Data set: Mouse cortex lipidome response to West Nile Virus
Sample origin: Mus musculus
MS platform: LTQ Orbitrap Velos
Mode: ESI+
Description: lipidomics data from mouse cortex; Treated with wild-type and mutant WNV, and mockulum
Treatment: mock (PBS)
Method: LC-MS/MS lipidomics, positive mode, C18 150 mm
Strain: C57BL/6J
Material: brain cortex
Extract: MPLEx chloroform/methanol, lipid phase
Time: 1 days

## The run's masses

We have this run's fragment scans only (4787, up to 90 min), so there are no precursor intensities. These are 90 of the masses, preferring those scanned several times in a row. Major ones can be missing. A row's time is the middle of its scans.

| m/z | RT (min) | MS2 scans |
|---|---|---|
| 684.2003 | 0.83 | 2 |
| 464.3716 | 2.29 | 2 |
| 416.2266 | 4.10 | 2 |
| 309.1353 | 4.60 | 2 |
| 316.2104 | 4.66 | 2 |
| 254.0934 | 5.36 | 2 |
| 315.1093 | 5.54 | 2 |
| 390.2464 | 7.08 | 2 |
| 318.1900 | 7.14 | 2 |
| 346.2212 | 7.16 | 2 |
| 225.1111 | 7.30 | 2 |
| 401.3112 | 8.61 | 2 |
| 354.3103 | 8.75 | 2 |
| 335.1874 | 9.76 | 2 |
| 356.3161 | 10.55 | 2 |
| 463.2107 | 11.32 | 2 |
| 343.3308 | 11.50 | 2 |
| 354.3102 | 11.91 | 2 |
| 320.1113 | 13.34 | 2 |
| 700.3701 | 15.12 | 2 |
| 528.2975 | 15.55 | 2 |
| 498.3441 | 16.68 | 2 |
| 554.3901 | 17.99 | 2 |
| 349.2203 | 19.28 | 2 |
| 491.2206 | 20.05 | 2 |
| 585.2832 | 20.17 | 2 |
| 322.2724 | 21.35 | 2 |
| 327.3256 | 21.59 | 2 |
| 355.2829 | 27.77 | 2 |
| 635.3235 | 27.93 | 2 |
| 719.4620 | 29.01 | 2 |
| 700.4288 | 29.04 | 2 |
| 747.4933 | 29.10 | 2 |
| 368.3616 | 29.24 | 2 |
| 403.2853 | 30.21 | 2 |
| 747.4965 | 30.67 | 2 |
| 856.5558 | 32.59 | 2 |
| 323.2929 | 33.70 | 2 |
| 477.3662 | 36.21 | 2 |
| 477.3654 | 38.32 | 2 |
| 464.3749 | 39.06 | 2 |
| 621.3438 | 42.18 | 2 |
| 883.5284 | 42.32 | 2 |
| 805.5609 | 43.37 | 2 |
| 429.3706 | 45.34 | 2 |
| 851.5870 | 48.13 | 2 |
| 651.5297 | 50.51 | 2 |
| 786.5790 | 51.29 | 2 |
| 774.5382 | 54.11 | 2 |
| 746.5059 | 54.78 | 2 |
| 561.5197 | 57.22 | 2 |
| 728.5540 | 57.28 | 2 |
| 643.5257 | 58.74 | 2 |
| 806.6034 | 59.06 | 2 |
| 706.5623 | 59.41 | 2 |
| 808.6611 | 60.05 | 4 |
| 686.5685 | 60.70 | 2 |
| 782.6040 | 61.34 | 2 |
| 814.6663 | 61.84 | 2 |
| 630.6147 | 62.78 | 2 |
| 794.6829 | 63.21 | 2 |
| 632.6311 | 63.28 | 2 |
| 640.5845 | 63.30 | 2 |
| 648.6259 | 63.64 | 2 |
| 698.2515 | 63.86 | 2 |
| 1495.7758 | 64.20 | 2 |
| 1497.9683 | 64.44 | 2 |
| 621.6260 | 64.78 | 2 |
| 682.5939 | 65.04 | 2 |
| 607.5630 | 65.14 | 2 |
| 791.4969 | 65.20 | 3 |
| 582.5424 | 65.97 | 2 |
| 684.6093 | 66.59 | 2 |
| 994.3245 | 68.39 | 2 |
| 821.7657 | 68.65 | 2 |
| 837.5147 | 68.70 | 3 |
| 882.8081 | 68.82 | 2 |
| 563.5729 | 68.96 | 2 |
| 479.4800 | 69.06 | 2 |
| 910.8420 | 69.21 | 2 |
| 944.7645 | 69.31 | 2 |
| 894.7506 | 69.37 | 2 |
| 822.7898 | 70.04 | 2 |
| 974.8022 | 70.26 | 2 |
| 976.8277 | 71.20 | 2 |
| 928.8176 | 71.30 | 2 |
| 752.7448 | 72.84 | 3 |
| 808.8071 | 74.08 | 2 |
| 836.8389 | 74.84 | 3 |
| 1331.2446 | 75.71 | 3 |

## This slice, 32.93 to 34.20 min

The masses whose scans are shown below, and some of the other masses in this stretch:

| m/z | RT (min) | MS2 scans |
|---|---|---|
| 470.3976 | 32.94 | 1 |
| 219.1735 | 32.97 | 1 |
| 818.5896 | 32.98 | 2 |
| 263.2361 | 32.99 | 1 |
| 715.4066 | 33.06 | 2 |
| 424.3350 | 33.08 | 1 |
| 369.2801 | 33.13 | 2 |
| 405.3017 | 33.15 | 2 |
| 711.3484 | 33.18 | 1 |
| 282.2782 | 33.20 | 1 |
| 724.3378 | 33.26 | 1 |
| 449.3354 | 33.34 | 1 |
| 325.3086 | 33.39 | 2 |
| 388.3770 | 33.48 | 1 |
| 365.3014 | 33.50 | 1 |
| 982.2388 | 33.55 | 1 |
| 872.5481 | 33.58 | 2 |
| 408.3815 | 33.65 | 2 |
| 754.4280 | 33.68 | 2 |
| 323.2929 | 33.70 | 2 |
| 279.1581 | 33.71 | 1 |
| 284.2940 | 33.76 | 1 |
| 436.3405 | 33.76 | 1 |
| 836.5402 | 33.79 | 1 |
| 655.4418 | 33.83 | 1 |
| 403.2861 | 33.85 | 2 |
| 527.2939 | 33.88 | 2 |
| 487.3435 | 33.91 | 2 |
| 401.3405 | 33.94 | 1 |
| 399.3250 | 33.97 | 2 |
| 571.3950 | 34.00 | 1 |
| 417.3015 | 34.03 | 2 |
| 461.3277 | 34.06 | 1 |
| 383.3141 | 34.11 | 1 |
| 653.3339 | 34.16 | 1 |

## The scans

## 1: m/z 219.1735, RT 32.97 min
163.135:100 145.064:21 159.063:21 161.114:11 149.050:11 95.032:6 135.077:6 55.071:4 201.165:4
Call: Best ion formula, uncertain: C15H23O+. This spectrum alone may not be enough to confirm it. Much of the strong signal is not assigned to this ion.

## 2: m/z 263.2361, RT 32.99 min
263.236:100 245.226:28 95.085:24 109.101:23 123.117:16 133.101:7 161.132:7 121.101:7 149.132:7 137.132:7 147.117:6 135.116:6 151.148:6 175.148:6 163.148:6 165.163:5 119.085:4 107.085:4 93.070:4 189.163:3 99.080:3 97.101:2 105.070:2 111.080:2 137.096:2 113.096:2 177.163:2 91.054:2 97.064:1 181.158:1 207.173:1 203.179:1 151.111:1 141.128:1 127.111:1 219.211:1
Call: Composition C18H31O+; not identified further. Class: Fatty Acyls.
Peak formulas, by exact mass: 91.054 = C7H7+; 93.070 = C7H9+; 95.085 = C7H11+; 97.064 = C6H9O+; 97.101 = C7H13+; 99.080 = C6H11O+; 105.070 = C8H9+; 107.085 = C8H11+; 109.101 = C8H13+; 111.080 = C7H11O+; 113.096 = C7H13O+; 119.085 = C9H11+; 121.101 = C9H13+; 123.117 = C9H15+; 127.111 = C8H15O+; 133.101 = C10H13+; 135.116 = C10H15+; 137.096 = C9H13O+; 137.132 = C10H17+; 141.128 = C9H17O+; 147.117 = C11H15+; 149.132 = C11H17+; 151.111 = C10H15O+; 151.148 = C11H19+; 161.132 = C12H17+; 163.148 = C12H19+; 165.163 = C12H21+ (loss of C6H10O); 175.148 = C13H19+ (loss of C5H12O); 177.163 = C13H21+ (loss of C5H10O); 181.158 = C12H21O+ (loss of C6H10); 189.163 = C14H21+ (loss of C4H10O); 203.179 = C15H23+ (loss of C3H8O); 207.173 = C14H23O+ (loss of C4H8); 219.211 = C16H27+ (loss of C2H4O); 245.226 = C18H29+ (loss of H2O); 263.236 = C18H31O+ precursor

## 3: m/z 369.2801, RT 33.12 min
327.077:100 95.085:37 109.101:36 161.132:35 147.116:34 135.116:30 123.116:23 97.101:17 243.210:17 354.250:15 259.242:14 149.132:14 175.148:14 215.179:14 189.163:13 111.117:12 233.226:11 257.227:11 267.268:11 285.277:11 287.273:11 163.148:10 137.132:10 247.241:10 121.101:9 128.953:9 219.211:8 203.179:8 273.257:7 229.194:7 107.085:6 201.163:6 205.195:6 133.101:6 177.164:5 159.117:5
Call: Low-mass fragments fit 163.148 C12H19+, 161.132 C12H17+, 149.132 C11H17+, 147.116 C11H15+, 137.132 C10H17+, 135.116 C10H15+, 133.101 C10H13+, 123.116 C9H15+, 121.101 C9H13+, 111.117 C8H15+, 109.101 C8H13+, 107.085 C8H11+, 97.101 C7H13+, 95.085 C7H11+. Formula: undetermined. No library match.

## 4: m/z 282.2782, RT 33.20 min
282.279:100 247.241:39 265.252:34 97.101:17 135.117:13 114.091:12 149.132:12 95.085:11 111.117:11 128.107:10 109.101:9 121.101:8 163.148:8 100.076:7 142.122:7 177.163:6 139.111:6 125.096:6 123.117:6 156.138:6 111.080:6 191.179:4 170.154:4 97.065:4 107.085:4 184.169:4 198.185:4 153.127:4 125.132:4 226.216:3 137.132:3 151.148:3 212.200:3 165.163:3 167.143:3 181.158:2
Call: Tentatively the lipid FA 18:1 amide (C18H35NO, [M+H]+).
Peak formulas, by exact mass: 95.085 = C7H11+; 97.065 = C6H9O+; 97.101 = C7H13+; 100.076 = C5H10NO+; 107.085 = C8H11+; 109.101 = C8H13+; 111.080 = C7H11O+; 111.117 = C8H15+; 114.091 = C6H12NO+; 121.101 = C9H13+; 123.117 = C9H15+; 125.096 = C8H13O+; 125.132 = C9H17+; 128.107 = C7H14NO+; 135.117 = C10H15+; 137.132 = C10H17+; 139.111 = C9H15O+; 142.122 = C8H16NO+; 149.132 = C11H17+; 151.148 = C11H19+; 153.127 = C10H17O+; 156.138 = C9H18NO+; 165.163 = C12H21+; 167.143 = C11H19O+; 170.154 = C10H20NO+; 181.158 = C12H21O+; 184.169 = C11H22NO+ (loss of C7H14); 198.185 = C12H24NO+ (loss of C6H12); 212.200 = C13H26NO+ (loss of C5H10); 226.216 = C14H28NO+ (loss of C4H8); 247.241 = C18H31+ (loss of H2O + NH3); 265.252 = C18H33O+ (loss of NH3); 282.279 = C18H36NO+ precursor

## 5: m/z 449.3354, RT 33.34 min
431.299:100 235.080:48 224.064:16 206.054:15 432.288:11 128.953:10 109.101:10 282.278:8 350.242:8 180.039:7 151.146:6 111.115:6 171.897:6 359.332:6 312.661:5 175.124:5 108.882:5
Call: Best ion formula, uncertain: C26H45N2O4+. A better scan would help confirm this.

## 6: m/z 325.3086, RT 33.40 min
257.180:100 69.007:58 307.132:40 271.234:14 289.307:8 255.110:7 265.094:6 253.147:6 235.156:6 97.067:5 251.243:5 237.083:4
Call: Best ion formula, uncertain: C21H41O2+. A better scan would help confirm this. Much of the strong signal is not assigned to this ion.

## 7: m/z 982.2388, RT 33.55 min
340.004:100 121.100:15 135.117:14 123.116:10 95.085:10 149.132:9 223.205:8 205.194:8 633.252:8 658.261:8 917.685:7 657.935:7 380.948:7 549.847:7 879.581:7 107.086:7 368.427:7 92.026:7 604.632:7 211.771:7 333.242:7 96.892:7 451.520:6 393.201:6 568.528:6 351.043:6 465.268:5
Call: Low-mass fragments fit 149.132 C11H17+, 135.117 C10H15+, 123.116 C9H15+, 121.100 C9H13+, 107.086 C8H11+, 95.085 C7H11+. Formula: undetermined. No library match.

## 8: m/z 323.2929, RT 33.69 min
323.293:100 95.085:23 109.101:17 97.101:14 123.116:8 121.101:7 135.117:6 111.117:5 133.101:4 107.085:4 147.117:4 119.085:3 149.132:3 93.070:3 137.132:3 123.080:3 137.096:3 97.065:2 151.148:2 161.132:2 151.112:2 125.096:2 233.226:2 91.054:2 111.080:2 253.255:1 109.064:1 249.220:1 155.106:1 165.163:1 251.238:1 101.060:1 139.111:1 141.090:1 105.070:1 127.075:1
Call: Composition C21H39O2+; not identified further.
Peak formulas, by exact mass: 91.054 = C7H7+; 93.070 = C7H9+; 95.085 = C7H11+; 97.065 = C6H9O+; 97.101 = C7H13+; 101.060 = C5H9O2+; 105.070 = C8H9+; 107.085 = C8H11+; 109.064 = C7H9O+; 109.101 = C8H13+; 111.080 = C7H11O+; 111.117 = C8H15+; 119.085 = C9H11+; 121.101 = C9H13+; 123.080 = C8H11O+; 123.116 = C9H15+; 125.096 = C8H13O+; 127.075 = C7H11O2+; 133.101 = C10H13+; 135.117 = C10H15+; 137.096 = C9H13O+; 137.132 = C10H17+; 139.111 = C9H15O+; 141.090 = C8H13O2+; 147.117 = C11H15+; 149.132 = C11H17+; 151.112 = C10H15O+; 151.148 = C11H19+; 155.106 = C9H15O2+; 161.132 = C12H17+; 165.163 = C12H21+; 233.226 = C17H29+ (loss of C4H10O2); 249.220 = C17H29O+ (loss of C4H10O); 251.238 = C17H31O+ (loss of C4H8O); 323.293 = C21H39O2+ precursor

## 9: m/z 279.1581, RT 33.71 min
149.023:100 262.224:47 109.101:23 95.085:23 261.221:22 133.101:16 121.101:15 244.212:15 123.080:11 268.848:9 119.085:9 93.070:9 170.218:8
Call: C16H23O4+; most likely C16H22O4 as [M+H]+. No structure assigned. Class: Benzene and substituted derivatives. A better scan would help confirm this.
Peak formulas, by exact mass: 93.070 = C7H9+; 95.085 = C7H11+; 109.101 = C8H13+; 119.085 = C9H11+; 121.101 = C9H13+; 123.080 = C8H11O+; 133.101 = C10H13+; 149.023 = C8H5O3+

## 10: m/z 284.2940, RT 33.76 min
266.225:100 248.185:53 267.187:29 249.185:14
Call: Best ion formula, uncertain: C18H38NO+. A better scan would help confirm this. Much of the strong signal is not assigned to this ion.

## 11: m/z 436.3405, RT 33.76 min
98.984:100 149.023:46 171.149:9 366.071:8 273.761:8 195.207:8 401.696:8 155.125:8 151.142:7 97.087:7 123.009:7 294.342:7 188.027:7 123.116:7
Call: Best ion formula, uncertain: C26H46NO4+. Much of the strong signal is not assigned to this ion.

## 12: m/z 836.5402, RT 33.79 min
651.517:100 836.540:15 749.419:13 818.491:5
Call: Composition C46H79NO10P+; not identified further. Class: Glycerophospholipids. A better scan would help confirm this.
Peak formulas, by exact mass: 651.517 = C39H71O7+; 836.540 = C46H79NO10P+ precursor

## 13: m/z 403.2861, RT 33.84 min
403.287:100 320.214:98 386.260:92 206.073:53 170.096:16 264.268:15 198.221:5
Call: Precursor loses NH3 to 386.260. Low-mass fragments fit 170.096 C12H12N+. Formula candidates: C25H40ClN2+, score 0.32. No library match.

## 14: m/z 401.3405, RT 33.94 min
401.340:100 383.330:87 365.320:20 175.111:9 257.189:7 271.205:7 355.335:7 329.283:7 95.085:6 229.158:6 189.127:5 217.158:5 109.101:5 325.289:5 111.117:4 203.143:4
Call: Composition C27H45O2+; not identified further. Class: Steroids and steroid derivatives.
Peak formulas, by exact mass: 95.085 = C7H11+; 109.101 = C8H13+; 111.117 = C8H15+; 175.111 = C12H15O+; 189.127 = C13H17O+; 203.143 = C14H19O+; 217.158 = C15H21O+; 229.158 = C16H21O+; 257.189 = C18H25O+; 271.205 = C19H27O+; 325.289 = C24H37+ (loss of C3H8O2); 329.283 = C23H37O+ (loss of C4H8O); 355.335 = C26H43+ (loss of CH2O2); 365.320 = C27H41+ (loss of 2 H2O); 383.330 = C27H43O+ (loss of H2O); 401.340 = C27H45O2+ precursor

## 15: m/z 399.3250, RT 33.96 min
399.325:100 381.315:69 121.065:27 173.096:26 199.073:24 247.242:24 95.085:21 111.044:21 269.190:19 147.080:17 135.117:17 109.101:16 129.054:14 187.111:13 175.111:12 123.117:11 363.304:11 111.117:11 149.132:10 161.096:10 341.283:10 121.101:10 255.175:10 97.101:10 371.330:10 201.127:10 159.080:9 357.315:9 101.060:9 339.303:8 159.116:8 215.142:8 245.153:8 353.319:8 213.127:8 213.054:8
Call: Best ion formula, uncertain: C27H43O2+. Class: Steroids and steroid derivatives.
Peak formulas, by exact mass: 95.085 = C7H11+; 97.101 = C7H13+; 101.060 = C5H9O2+; 109.101 = C8H13+; 111.044 = C6H7O2+; 111.117 = C8H15+; 121.065 = C8H9O+; 121.101 = C9H13+; 123.117 = C9H15+; 135.117 = C10H15+; 147.080 = C10H11O+; 149.132 = C11H17+; 159.080 = C11H11O+; 159.116 = C12H15+; 161.096 = C11H13O+; 173.096 = C12H13O+; 175.111 = C12H15O+; 187.111 = C13H15O+; 201.127 = C14H17O+; 213.127 = C15H17O+; 215.142 = C15H19O+; 245.153 = C16H21O2+; 247.242 = C18H31+; 255.175 = C18H23O+; 269.190 = C19H25O+; 339.303 = C25H39+ (loss of C2H4O2); 341.283 = C24H37O+ (loss of C3H6O); 353.319 = C26H41+ (loss of CH2O2); 357.315 = C25H41O+ (loss of C2H2O); 363.304 = C27H39+ (loss of 2 H2O); 371.330 = C26H43O+ (loss of CO); 381.315 = C27H41O+ (loss of H2O); 399.325 = C27H43O2+ precursor

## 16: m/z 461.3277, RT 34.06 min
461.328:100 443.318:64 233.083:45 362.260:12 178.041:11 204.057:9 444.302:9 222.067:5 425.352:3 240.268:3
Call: Precursor loses NH3 to 444.302, H2O to 443.318. Formula candidates: C28H46ClN2O+, score 0.37. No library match.

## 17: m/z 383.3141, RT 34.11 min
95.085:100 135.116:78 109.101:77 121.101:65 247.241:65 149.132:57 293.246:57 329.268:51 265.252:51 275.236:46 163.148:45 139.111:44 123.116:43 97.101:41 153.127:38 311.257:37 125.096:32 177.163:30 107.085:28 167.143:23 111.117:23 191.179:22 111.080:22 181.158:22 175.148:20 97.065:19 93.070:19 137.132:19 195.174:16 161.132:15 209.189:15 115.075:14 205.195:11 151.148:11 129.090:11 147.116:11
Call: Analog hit: MG 18:1 | [M+H-H2O]+ | delta +44.0262 | +C2H4O. 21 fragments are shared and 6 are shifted. Ion formula C23H43O4+. Treat the relationship as a lead only.
Peak formulas, by exact mass: 93.070 = C7H9+; 95.085 = C7H11+; 97.065 = C6H9O+; 97.101 = C7H13+; 107.085 = C8H11+; 109.101 = C8H13+; 111.080 = C7H11O+; 111.117 = C8H15+; 121.101 = C9H13+; 123.116 = C9H15+; 125.096 = C8H13O+; 129.090 = C7H13O2+; 135.116 = C10H15+; 137.132 = C10H17+; 139.111 = C9H15O+; 149.132 = C11H17+; 151.148 = C11H19+; 153.127 = C10H17O+; 163.148 = C12H19+; 167.143 = C11H19O+; 177.163 = C13H21+; 181.158 = C12H21O+; 191.179 = C14H23+; 195.174 = C13H23O+; 209.189 = C14H25O+; 247.241 = C18H31+; 265.252 = C18H33O+

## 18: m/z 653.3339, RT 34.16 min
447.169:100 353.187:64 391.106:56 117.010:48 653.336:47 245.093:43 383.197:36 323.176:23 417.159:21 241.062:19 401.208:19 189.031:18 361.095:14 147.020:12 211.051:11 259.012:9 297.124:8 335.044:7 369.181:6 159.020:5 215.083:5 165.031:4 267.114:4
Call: Best ion formula, uncertain: C34H55O8P2+.
Peak formulas, by exact mass: 147.020 = C5H8O3P+; 159.020 = C6H8O3P+; 165.031 = C5H10O4P+; 189.031 = C7H10O4P+; 211.051 = C10H12O3P+; 215.083 = C10H16O3P+; 241.062 = C11H14O4P+; 245.093 = C11H18O4P+; 259.012 = C6H13O7P2+; 267.114 = C14H20O3P+; 297.124 = C15H22O4P+; 323.176 = C18H28O3P+; 335.044 = C12H17O7P2+; 353.187 = C19H30O4P+; 361.095 = C15H23O6P2+; 369.181 = C19H30O5P+; 383.197 = C20H32O5P+; 391.106 = C16H25O7P2+; 417.159 = C19H31O6P2+; 447.169 = C20H33O7P2+; 653.336 = C34H55O8P2+ precursor

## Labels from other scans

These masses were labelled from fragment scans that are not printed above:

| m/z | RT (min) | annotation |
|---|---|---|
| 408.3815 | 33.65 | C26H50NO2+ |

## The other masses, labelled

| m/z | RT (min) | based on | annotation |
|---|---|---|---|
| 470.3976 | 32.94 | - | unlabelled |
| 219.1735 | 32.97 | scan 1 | tentatively C15H23O+ (the spectrum may be mixed) |
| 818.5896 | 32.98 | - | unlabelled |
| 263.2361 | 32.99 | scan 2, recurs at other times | C18H31O+ (perhaps background, or a peak's tail) |
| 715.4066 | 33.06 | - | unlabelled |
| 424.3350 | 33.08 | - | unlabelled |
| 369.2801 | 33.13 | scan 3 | unlabelled |
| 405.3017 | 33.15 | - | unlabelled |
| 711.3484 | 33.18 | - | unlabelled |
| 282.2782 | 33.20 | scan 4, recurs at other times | tentatively FA 18:1 amide, C18H35NO [M+H]+, usually a lab contaminant (perhaps background, or a peak's tail) |
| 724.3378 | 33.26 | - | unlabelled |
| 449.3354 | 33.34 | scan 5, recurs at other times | tentatively C26H45N2O4+ (perhaps background, or a peak's tail) |
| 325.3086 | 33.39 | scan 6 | tentatively C21H41O2+ (the spectrum may be mixed) |
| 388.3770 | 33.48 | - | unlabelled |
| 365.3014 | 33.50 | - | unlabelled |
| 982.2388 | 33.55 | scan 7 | unlabelled |
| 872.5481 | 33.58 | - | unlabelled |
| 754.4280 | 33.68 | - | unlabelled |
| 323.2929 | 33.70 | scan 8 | C21H39O2+ |
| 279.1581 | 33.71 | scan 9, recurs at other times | probably C16H22O4 [M+H]+ (perhaps background, or a peak's tail) |
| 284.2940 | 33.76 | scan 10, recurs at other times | tentatively C18H38NO+ (the spectrum may be mixed) (perhaps background, or a peak's tail) |
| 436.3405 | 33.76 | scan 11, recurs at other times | tentatively C26H46NO4+ (the spectrum may be mixed) (perhaps background, or a peak's tail) |
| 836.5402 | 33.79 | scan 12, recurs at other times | probably C46H79NO10P+ (perhaps background, or a peak's tail) |
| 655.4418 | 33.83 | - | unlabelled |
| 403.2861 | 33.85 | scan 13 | unlabelled |
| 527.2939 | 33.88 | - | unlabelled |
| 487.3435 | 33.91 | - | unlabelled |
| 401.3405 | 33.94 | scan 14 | C27H45O2+ |
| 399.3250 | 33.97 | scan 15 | tentatively C27H43O2+ |
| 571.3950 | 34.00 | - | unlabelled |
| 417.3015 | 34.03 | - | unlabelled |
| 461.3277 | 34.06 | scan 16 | unlabelled |
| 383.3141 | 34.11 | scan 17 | C23H43O4+ |
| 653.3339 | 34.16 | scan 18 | tentatively C34H55O8P2+ |